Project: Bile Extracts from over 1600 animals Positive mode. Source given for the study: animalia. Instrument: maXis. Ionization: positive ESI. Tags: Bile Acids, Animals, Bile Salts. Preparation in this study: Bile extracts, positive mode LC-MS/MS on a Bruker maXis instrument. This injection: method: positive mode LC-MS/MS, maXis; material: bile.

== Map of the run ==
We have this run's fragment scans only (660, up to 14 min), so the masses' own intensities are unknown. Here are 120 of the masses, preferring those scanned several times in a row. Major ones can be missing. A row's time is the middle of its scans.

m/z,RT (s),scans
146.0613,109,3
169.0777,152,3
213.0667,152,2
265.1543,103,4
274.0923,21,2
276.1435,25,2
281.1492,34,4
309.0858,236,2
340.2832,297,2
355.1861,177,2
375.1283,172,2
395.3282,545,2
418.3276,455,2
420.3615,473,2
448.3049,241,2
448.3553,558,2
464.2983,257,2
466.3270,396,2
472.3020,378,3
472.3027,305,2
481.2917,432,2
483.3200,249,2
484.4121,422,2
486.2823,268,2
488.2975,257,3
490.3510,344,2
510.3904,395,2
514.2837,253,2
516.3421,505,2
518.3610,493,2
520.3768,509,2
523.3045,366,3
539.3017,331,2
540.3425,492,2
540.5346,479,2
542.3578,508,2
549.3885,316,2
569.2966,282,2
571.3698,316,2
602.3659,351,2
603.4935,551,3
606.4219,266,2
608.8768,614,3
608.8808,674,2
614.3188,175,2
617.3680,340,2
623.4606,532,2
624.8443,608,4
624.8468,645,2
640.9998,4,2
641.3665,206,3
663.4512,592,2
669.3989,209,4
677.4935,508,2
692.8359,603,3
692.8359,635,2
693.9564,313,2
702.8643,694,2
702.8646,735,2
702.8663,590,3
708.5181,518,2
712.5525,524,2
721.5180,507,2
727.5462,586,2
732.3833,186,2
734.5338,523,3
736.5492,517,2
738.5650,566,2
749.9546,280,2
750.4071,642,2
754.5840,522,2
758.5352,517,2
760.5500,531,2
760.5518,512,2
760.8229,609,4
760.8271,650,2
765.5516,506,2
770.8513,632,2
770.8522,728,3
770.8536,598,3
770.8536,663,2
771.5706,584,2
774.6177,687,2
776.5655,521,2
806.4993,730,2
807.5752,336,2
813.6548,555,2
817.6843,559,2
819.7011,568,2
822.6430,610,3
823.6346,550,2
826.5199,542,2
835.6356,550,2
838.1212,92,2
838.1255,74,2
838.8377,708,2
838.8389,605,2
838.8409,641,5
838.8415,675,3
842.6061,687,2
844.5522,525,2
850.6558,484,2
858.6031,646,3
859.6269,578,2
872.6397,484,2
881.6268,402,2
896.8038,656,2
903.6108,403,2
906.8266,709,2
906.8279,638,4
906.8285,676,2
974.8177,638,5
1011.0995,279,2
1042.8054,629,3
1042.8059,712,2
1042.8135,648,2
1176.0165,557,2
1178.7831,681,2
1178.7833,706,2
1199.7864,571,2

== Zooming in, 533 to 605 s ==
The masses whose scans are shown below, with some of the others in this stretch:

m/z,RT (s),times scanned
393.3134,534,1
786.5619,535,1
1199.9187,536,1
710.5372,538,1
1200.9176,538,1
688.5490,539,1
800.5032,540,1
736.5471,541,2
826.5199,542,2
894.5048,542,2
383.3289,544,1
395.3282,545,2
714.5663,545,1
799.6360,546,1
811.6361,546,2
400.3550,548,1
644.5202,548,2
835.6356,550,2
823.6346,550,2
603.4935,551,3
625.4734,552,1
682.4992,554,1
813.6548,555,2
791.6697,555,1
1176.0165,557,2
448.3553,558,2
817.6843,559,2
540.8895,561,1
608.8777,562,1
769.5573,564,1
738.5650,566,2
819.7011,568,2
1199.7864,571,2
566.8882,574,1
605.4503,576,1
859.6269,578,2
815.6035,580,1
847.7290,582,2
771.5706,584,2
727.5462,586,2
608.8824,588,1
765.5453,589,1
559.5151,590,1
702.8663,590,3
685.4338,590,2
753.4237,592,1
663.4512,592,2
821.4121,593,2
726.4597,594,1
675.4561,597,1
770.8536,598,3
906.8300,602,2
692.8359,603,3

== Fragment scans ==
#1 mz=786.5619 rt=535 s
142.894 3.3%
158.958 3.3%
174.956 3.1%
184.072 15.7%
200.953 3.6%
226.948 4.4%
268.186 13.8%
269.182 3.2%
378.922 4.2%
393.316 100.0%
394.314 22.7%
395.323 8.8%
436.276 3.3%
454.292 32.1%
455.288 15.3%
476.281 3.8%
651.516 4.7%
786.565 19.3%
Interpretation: Tentative composition C43H81NO9P+.
Assigned peaks: m/z 786.565 C43H81NO9P+ precursor; m/z 454.292 C21H45NO7P+; m/z 395.323 C21H48O4P+; m/z 184.072 C5H15NO4P+

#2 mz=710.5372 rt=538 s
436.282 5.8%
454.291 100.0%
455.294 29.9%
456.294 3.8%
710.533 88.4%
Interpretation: Tentative composition C42H73NNaO6+. This scan alone may not settle the call. Confidence 0.59.
Assigned peaks: m/z 710.533 C42H73NNaO6+ precursor; m/z 454.291 C26H41NNaO4+; m/z 436.282 C26H39NNaO3+
Possible structures for C42H73NO6 [M+Na]+ (probability): CCCCCCCCCCCCCCCC(=O)OC1CCC2(C)C(CCC3C2CC(O)C2(C)C(C(C)CCC(=O)NCC(=O)O)CCC32)C1 19%; CCCCCCCCCCCCCCCC(=O)OC1CCC2(C)C(C1)CC(O)C1C2CCC2(C)C(C(C)CCC(=O)NCC(=O)O)CCC12 (in silico) 5%; other 76%

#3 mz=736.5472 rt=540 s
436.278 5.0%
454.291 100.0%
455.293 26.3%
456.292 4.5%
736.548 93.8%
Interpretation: Ion C44H75NNaO6+, likely [M+Na]+ of C44H75NO6; structure open. Confidence 0.97. Class: Steroids and steroid derivatives.
Possible structures for C44H75NO6 [M+Na]+ (probability): CCCCCCCCC=CCCCCCCCC(=O)OC1CCC2(C)C(CCC3C2CC(O)C2(C)C(C(C)CCC(=O)NCC(=O)O)CCC32)C1 (in silico) 8%; CCCCCCCCC=CCCCCCCCC(=O)OC1CC2C(CCC3CC(O)CCC32C)C2CCC(C(C)CCC(=O)NCC(=O)O)C12C (in silico) 5%; CCCCCCCCC=CCCCCCCCC(=O)OC1CC2CC(O)CCC2(C)C2CCC3(C)C(C(C)CCC(=O)NCC(=O)O)CCC3C12 (in silico) 3%; other 84%

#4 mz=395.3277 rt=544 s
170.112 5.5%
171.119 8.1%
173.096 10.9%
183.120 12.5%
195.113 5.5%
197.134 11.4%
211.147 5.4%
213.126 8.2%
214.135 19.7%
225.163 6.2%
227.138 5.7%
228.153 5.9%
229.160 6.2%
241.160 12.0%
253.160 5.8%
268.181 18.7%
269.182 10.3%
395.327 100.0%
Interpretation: Ion C28H43O+, likely [M+H]+ of C28H42O; structure open. Confidence 0.73. Class: Steroids and steroid derivatives.
Assigned peaks: m/z 395.327 C28H43O+ precursor; m/z 253.160 C18H21O+; m/z 241.160 C17H21O+; m/z 229.160 C16H21O+; m/z 225.163 C17H21+; m/z 213.126 C15H17O+; m/z 211.147 C16H19+; m/z 197.134 C15H17+; m/z 173.096 C12H13O+
Possible structures for C28H42O [M+H]+ (probability): CC(C)C(C)CCC(C)C1CCC2=C3C=CC4=CC(=O)CCC4(C)C3CCC21C 20%; Cc1c2c(cc3c1CCC1(C)C3CCC1C(C)CCC(C)C(C)C)CCC(=O)C2 17%; other 63%

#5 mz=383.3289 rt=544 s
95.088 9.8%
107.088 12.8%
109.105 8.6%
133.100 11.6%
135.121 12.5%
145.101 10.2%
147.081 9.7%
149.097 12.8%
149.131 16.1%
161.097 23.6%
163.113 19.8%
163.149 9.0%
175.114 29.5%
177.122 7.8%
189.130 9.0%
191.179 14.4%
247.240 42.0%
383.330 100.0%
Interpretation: [M+H]+ of C27H42O; best candidate, uncertain: CC(C)CCCC(C)C1CCC2C3=CC=C4CC(=O)CCC4(C)C3CCC21C. Confidence 0.63. Class: Steroids and steroid derivatives.
Assigned peaks: m/z 383.330 C27H43O+ precursor; m/z 247.240 C18H31+; m/z 191.179 C14H23+; m/z 163.149 C12H19+; m/z 163.113 C11H15O+; m/z 161.097 C11H13O+; m/z 149.131 C11H17+; m/z 149.097 C10H13O+; m/z 147.081 C10H11O+; m/z 145.101 C11H13+; m/z 133.100 C10H13+
Possible structures for C27H42O [M+H]+ (probability): CC(C)CCCC(C)C1CCC2C3=CC=C4CC(=O)CCC4(C)C3CCC21C 63%; 3,5-cholestadien-7-one, CC(C)CCCC(C)C1CCC2C3C(=O)C=C4C=CCCC4(C)C3CCC12C 10%; other 27%

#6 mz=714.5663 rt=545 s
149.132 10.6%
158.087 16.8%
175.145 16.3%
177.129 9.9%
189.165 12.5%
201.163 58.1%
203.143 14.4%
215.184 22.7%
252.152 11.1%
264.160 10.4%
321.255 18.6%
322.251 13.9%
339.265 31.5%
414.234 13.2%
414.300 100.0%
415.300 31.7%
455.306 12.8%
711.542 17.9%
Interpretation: Elutes with scan 3, and the two masses fit one molecule, C44H75NO6, as [M+Na]+ there and [M+H]+ here. The ion is then C44H76NO6+.
Assigned peaks: m/z 414.300 C26H40NO3+; m/z 339.265 C24H35O+; m/z 322.251 C23H32N+; m/z 321.255 C24H33+; m/z 264.160 C15H22NO3+; m/z 203.143 C14H19O+; m/z 201.163 C15H21+; m/z 189.165 C14H21+; m/z 149.132 C11H17+

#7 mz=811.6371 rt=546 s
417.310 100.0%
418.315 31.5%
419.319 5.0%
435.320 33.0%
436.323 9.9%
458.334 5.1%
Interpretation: Comes out with scan 4, and together they fit one molecule, C28H42O, as [M+H]+ there and [2M+Na]+ here. The ion is then C56H84NaO2+.

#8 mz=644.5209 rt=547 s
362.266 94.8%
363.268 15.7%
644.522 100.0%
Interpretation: Tentative composition C38H71NNaO5+. This ion alone may not settle the call. Confidence 0.66.

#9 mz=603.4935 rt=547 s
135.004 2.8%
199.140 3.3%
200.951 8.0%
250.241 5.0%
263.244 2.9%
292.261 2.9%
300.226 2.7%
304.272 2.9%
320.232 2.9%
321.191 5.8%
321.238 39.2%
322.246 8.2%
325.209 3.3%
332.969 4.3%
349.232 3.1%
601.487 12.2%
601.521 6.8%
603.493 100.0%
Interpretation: Ion C36H68NaO5+, likely [M+Na]+ of C36H68O5; structure open. This scan alone may not settle the call. Confidence 0.77.
Assigned peaks: m/z 603.493 C36H68NaO5+ precursor; m/z 349.232 C19H34NaO4+; m/z 321.238 C18H34NaO3+; m/z 135.004 C5H4NaO3+
Possible structures for C36H68O5 [M+Na]+ (probability): 12-[(Z,12R)-12-hydroxyoctadec-9-enoyl]oxyoctadecanoic acid, CCCCCCC(O)CC=CCCCCCCCC(=O)OC(CCCCCC)CCCCCCCCCCC(=O)O 20%; [(Z,12R)-12-hydroxyoctadec-9-enoyl] 12-hydroxyoctadecanoate, CCCCCCC(O)CC=CCCCCCCCC(=O)OC(=O)CCCCCCCCCCC(O)CCCCCC 6%; other 74%

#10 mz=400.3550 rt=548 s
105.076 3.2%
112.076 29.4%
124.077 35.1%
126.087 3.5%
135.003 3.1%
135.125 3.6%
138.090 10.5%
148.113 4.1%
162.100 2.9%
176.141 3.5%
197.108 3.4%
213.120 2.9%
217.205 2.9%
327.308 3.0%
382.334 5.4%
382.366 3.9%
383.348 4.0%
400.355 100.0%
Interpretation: Tentatively Olesoxime, CC(C)CCCC(C)C1CCC2C3CCC4=CC(=NO)CCC4(C)C3CCC12C or a related isomer (C27H45NO, [M+H]+). Confidence 0.58. Class: Steroids and steroid derivatives.
Assigned peaks: m/z 400.355 C27H46NO+ precursor; m/z 327.308 C24H39+ (C3H7NO lost); m/z 176.141 C12H18N+; m/z 148.113 C10H14N+; m/z 138.090 C8H12NO+; m/z 124.077 C7H10NO+; m/z 112.076 C6H10NO+
Possible structures for C27H45NO [M+H]+ (probability): Olesoxime, CC(C)CCCC(C)C1CCC2C3CCC4=CC(=NO)CCC4(C)C3CCC12C 34%; CC(C)CCCC(C)C1CCC2C3CCC4CC(=NO)C=CC4(C)C3CCC12C 7%; CC(C)CCCC(C)C1CCC2C3CCC4C=CC(=NO)CC4(C)C3CCC12C 4%; other 55%

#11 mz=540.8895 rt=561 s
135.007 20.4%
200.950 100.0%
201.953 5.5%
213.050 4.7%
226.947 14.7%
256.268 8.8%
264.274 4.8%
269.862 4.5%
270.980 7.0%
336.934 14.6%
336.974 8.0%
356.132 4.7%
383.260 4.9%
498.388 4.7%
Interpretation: Likely inorganic or metal-containing ion. Confidence 0.80.

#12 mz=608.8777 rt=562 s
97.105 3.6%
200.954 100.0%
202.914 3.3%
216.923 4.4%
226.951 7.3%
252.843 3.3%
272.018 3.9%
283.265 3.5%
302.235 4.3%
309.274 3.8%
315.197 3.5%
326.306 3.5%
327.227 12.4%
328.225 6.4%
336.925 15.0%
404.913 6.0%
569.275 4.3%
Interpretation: Likely inorganic or metal-containing ion. Confidence 0.80.

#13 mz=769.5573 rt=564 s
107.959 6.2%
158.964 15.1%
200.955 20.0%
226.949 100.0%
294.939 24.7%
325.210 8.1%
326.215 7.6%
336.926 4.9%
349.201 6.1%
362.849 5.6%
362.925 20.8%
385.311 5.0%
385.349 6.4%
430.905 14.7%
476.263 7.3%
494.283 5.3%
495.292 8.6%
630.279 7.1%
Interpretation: Tentative composition C43H79NO8P+. The selected precursor is its M+1 isotope peak.

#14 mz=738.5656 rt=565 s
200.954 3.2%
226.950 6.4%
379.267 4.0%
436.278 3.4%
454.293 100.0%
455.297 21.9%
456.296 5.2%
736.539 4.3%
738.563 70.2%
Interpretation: Tentatively CCCCCCCCCCCCCCCCCC(=O)OC1CCC2(C)C(CCC3C2CC(O)C2(C)C(C(C)CCC(=O)NCC(=O)O)CCC32)C1 or a related isomer (C44H77NO6, [M+Na]+). Confidence 0.51. Class: Steroids and steroid derivatives.
Assigned peaks: m/z 738.563 C44H77NNaO6+ precursor; m/z 454.293 C26H41NNaO4+
Possible structures for C44H77NO6 [M+Na]+ (probability): CCCCCCCCCCCCCCCCCC(=O)OC1CCC2(C)C(CCC3C2CC(O)C2(C)C(C(C)CCC(=O)NCC(=O)O)CCC32)C1 35%; CCCCCCCCCCCCCCCCCC(=O)OC1CCC2(C)C(C1)CC(O)C1C2CCC2(C)C(C(C)CCC(=O)NCC(=O)O)CCC12 (in silico) 6%; other 59%

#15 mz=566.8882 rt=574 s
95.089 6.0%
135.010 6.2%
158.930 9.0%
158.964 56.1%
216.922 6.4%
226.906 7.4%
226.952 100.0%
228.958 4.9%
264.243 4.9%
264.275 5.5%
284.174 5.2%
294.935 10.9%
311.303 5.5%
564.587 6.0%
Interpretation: Likely salt cluster ion. Confidence 0.86.

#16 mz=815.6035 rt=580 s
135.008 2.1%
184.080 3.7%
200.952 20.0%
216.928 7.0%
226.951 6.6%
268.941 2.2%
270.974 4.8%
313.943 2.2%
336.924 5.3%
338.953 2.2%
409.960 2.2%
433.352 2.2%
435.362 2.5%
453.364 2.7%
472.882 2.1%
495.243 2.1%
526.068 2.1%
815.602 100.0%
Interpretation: Tentative composition C48H84N2O6P+. This scan alone may not settle the call.

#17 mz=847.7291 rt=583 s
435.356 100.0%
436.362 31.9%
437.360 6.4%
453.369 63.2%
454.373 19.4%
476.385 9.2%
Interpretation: The ion is C58H96NaO2+. Confidence 0.96.
Assigned peaks: m/z 435.356 C29H48NaO+

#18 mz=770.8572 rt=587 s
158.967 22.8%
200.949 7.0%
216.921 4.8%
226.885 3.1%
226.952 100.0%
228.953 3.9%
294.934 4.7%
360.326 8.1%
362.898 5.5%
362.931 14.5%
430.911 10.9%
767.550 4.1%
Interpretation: Reads as salt cluster ion (C11H7O18F6Na10+). Confidence 0.90.

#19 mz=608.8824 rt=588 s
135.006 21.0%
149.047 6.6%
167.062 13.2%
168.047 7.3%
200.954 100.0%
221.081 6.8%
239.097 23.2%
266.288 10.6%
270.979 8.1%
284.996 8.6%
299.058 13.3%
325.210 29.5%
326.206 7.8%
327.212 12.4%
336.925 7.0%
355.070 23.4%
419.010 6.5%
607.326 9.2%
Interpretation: Likely inorganic or metal-containing ion. This scan alone may not settle the call. Confidence 0.62.

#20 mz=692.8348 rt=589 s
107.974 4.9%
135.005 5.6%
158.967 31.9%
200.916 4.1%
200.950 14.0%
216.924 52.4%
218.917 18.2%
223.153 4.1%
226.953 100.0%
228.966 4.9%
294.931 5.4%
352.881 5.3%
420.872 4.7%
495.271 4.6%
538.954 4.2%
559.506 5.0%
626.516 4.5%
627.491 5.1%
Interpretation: Likely inorganic or metal-containing ion. Confidence 0.80.

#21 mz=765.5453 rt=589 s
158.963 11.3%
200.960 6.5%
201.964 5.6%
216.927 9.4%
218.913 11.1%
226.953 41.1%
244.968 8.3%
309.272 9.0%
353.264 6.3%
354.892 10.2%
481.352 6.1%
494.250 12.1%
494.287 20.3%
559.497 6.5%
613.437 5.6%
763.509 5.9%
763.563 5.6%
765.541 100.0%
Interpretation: Tentative composition C42H79NaO8P+. This ion alone may not settle the call.

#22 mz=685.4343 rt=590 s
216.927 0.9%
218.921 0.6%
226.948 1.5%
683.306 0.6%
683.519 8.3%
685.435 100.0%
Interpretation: The ion is C42H63NaO4P+. This ion alone may not settle the call.

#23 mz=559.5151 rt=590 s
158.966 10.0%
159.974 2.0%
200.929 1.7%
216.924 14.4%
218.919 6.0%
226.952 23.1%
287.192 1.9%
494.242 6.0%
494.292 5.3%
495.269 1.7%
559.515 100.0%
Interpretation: Likely inorganic or metal-containing ion. Confidence 0.80.

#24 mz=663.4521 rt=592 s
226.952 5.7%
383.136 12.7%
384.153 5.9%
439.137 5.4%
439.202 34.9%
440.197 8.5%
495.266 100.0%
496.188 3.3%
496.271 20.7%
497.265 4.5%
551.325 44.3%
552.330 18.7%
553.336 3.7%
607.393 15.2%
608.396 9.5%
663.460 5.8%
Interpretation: Likely Tris(2,4-di-tert-butylphenyl)phosphate, CC(C)(C)c1ccc(OP(=O)(Oc2ccc(C(C)(C)C)cc2C(C)(C)C)Oc2ccc(C(C)(C)C)cc2C(C)(C)C)c(C(C)(C)C)c1 (C42H63O4P, [M+H]+). Confidence 0.82. Class: Organic phosphoric acids and derivatives.
Assigned peaks: m/z 663.460 C42H64O4P+ precursor; m/z 607.393 C38H56O4P+ (C4H8 lost); m/z 551.325 C34H48O4P+; m/z 495.266 C30H40O4P+; m/z 439.202 C26H32O4P+; m/z 383.136 C22H24O4P+
Possible structures for C42H63O4P [M+H]+ (probability): Tris(2,4-di-tert-butylphenyl)phosphate, CC(C)(C)c1ccc(OP(=O)(Oc2ccc(C(C)(C)C)cc2C(C)(C)C)Oc2ccc(C(C)(C)C)cc2C(C)(C)C)c(C(C)(C)C)c1 82%; other 18%

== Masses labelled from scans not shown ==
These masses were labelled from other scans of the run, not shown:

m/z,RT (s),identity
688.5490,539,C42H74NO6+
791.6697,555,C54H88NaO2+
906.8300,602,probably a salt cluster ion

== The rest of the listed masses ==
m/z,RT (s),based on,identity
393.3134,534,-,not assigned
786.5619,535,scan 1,tentatively C43H81NO9P+
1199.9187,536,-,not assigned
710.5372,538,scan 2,tentatively C42H73NNaO6+
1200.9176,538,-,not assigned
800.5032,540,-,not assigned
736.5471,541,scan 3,probably C44H75NO6 [M+Na]+
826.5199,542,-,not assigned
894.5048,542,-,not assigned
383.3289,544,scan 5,"tentatively CC(C)CCCC(C)C1CCC2C3=CC=C4CC(=O)CCC4(C)C3CCC21C, C27H42O [M+H]+"
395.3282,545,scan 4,probably C28H42O [M+H]+
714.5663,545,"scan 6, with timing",probably [M+H]+ of the molecule that gives 736.5471 (C44H75NO6)
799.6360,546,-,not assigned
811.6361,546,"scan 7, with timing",probably [2M+Na]+ of the molecule that gives 395.3282 (C28H42O)
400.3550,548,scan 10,"tentatively Olesoxime or an isomer, C27H45NO [M+H]+"
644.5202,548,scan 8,tentatively C38H71NNaO5+
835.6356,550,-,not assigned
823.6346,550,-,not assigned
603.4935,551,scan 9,probably C36H68O5 [M+Na]+
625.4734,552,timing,probably [M+2Na-H]+ of the molecule that gives 603.4935 (C36H68O5)
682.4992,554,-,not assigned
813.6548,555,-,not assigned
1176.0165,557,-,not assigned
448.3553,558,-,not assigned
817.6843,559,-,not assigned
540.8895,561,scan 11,probably an inorganic or metal-containing ion
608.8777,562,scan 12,probably an inorganic or metal-containing ion
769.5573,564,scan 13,perhaps an isotope peak of C43H79NO8P+
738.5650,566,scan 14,"tentatively CCCCCCCCCCCCCCCCCC(=O)OC1CCC2(C)C(CCC3C2CC(O)C2(C)C(C(C)CCC(=O)NCC(=O)O)CCC32)C1 or an isomer, C44H77NO6 [M+Na]+"
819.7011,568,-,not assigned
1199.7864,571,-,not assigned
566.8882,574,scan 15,probably a salt cluster ion
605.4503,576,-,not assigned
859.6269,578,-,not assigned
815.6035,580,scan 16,tentatively C48H84N2O6P+
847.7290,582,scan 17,C58H96NaO2+
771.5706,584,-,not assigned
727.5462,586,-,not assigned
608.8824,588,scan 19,probably an inorganic or metal-containing ion
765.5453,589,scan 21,tentatively C42H79NaO8P+
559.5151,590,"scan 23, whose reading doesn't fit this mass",not assigned
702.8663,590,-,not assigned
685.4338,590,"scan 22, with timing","probably [M+Na]+ of the molecule that gives 663.4512 (likely Tris(2,4-di-tert-butylphenyl)phosphate), usually a lab contaminant"
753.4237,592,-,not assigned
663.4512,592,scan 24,"likely Tris(2,4-di-tert-butylphenyl)phosphate, C42H63O4P [M+H]+, usually a lab contaminant"
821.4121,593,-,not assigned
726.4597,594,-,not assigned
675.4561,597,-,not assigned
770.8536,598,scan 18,probably a salt cluster ion
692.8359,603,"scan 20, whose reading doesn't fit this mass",not assigned

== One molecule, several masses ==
- At 541 s, 2 masses probably come from one molecule, C44H75NO6: 736.5471 [M+Na]+ and 714.5663 [M+H]+.
- At 545 s, 2 masses probably come from one molecule, C28H42O: 395.3282 [M+H]+ and 811.6361 [2M+Na]+.
- At 551 s, 2 masses probably come from one molecule, C36H68O5: 603.4935 [M+Na]+ and 625.4734 [M+2Na-H]+.
- At 592 s, 2 masses probably come from one molecule, likely Tris(2,4-di-tert-butylphenyl)phosphate (C42H63O4P), usually a lab contaminant: 663.4512 [M+H]+ and 685.4338 [M+Na]+.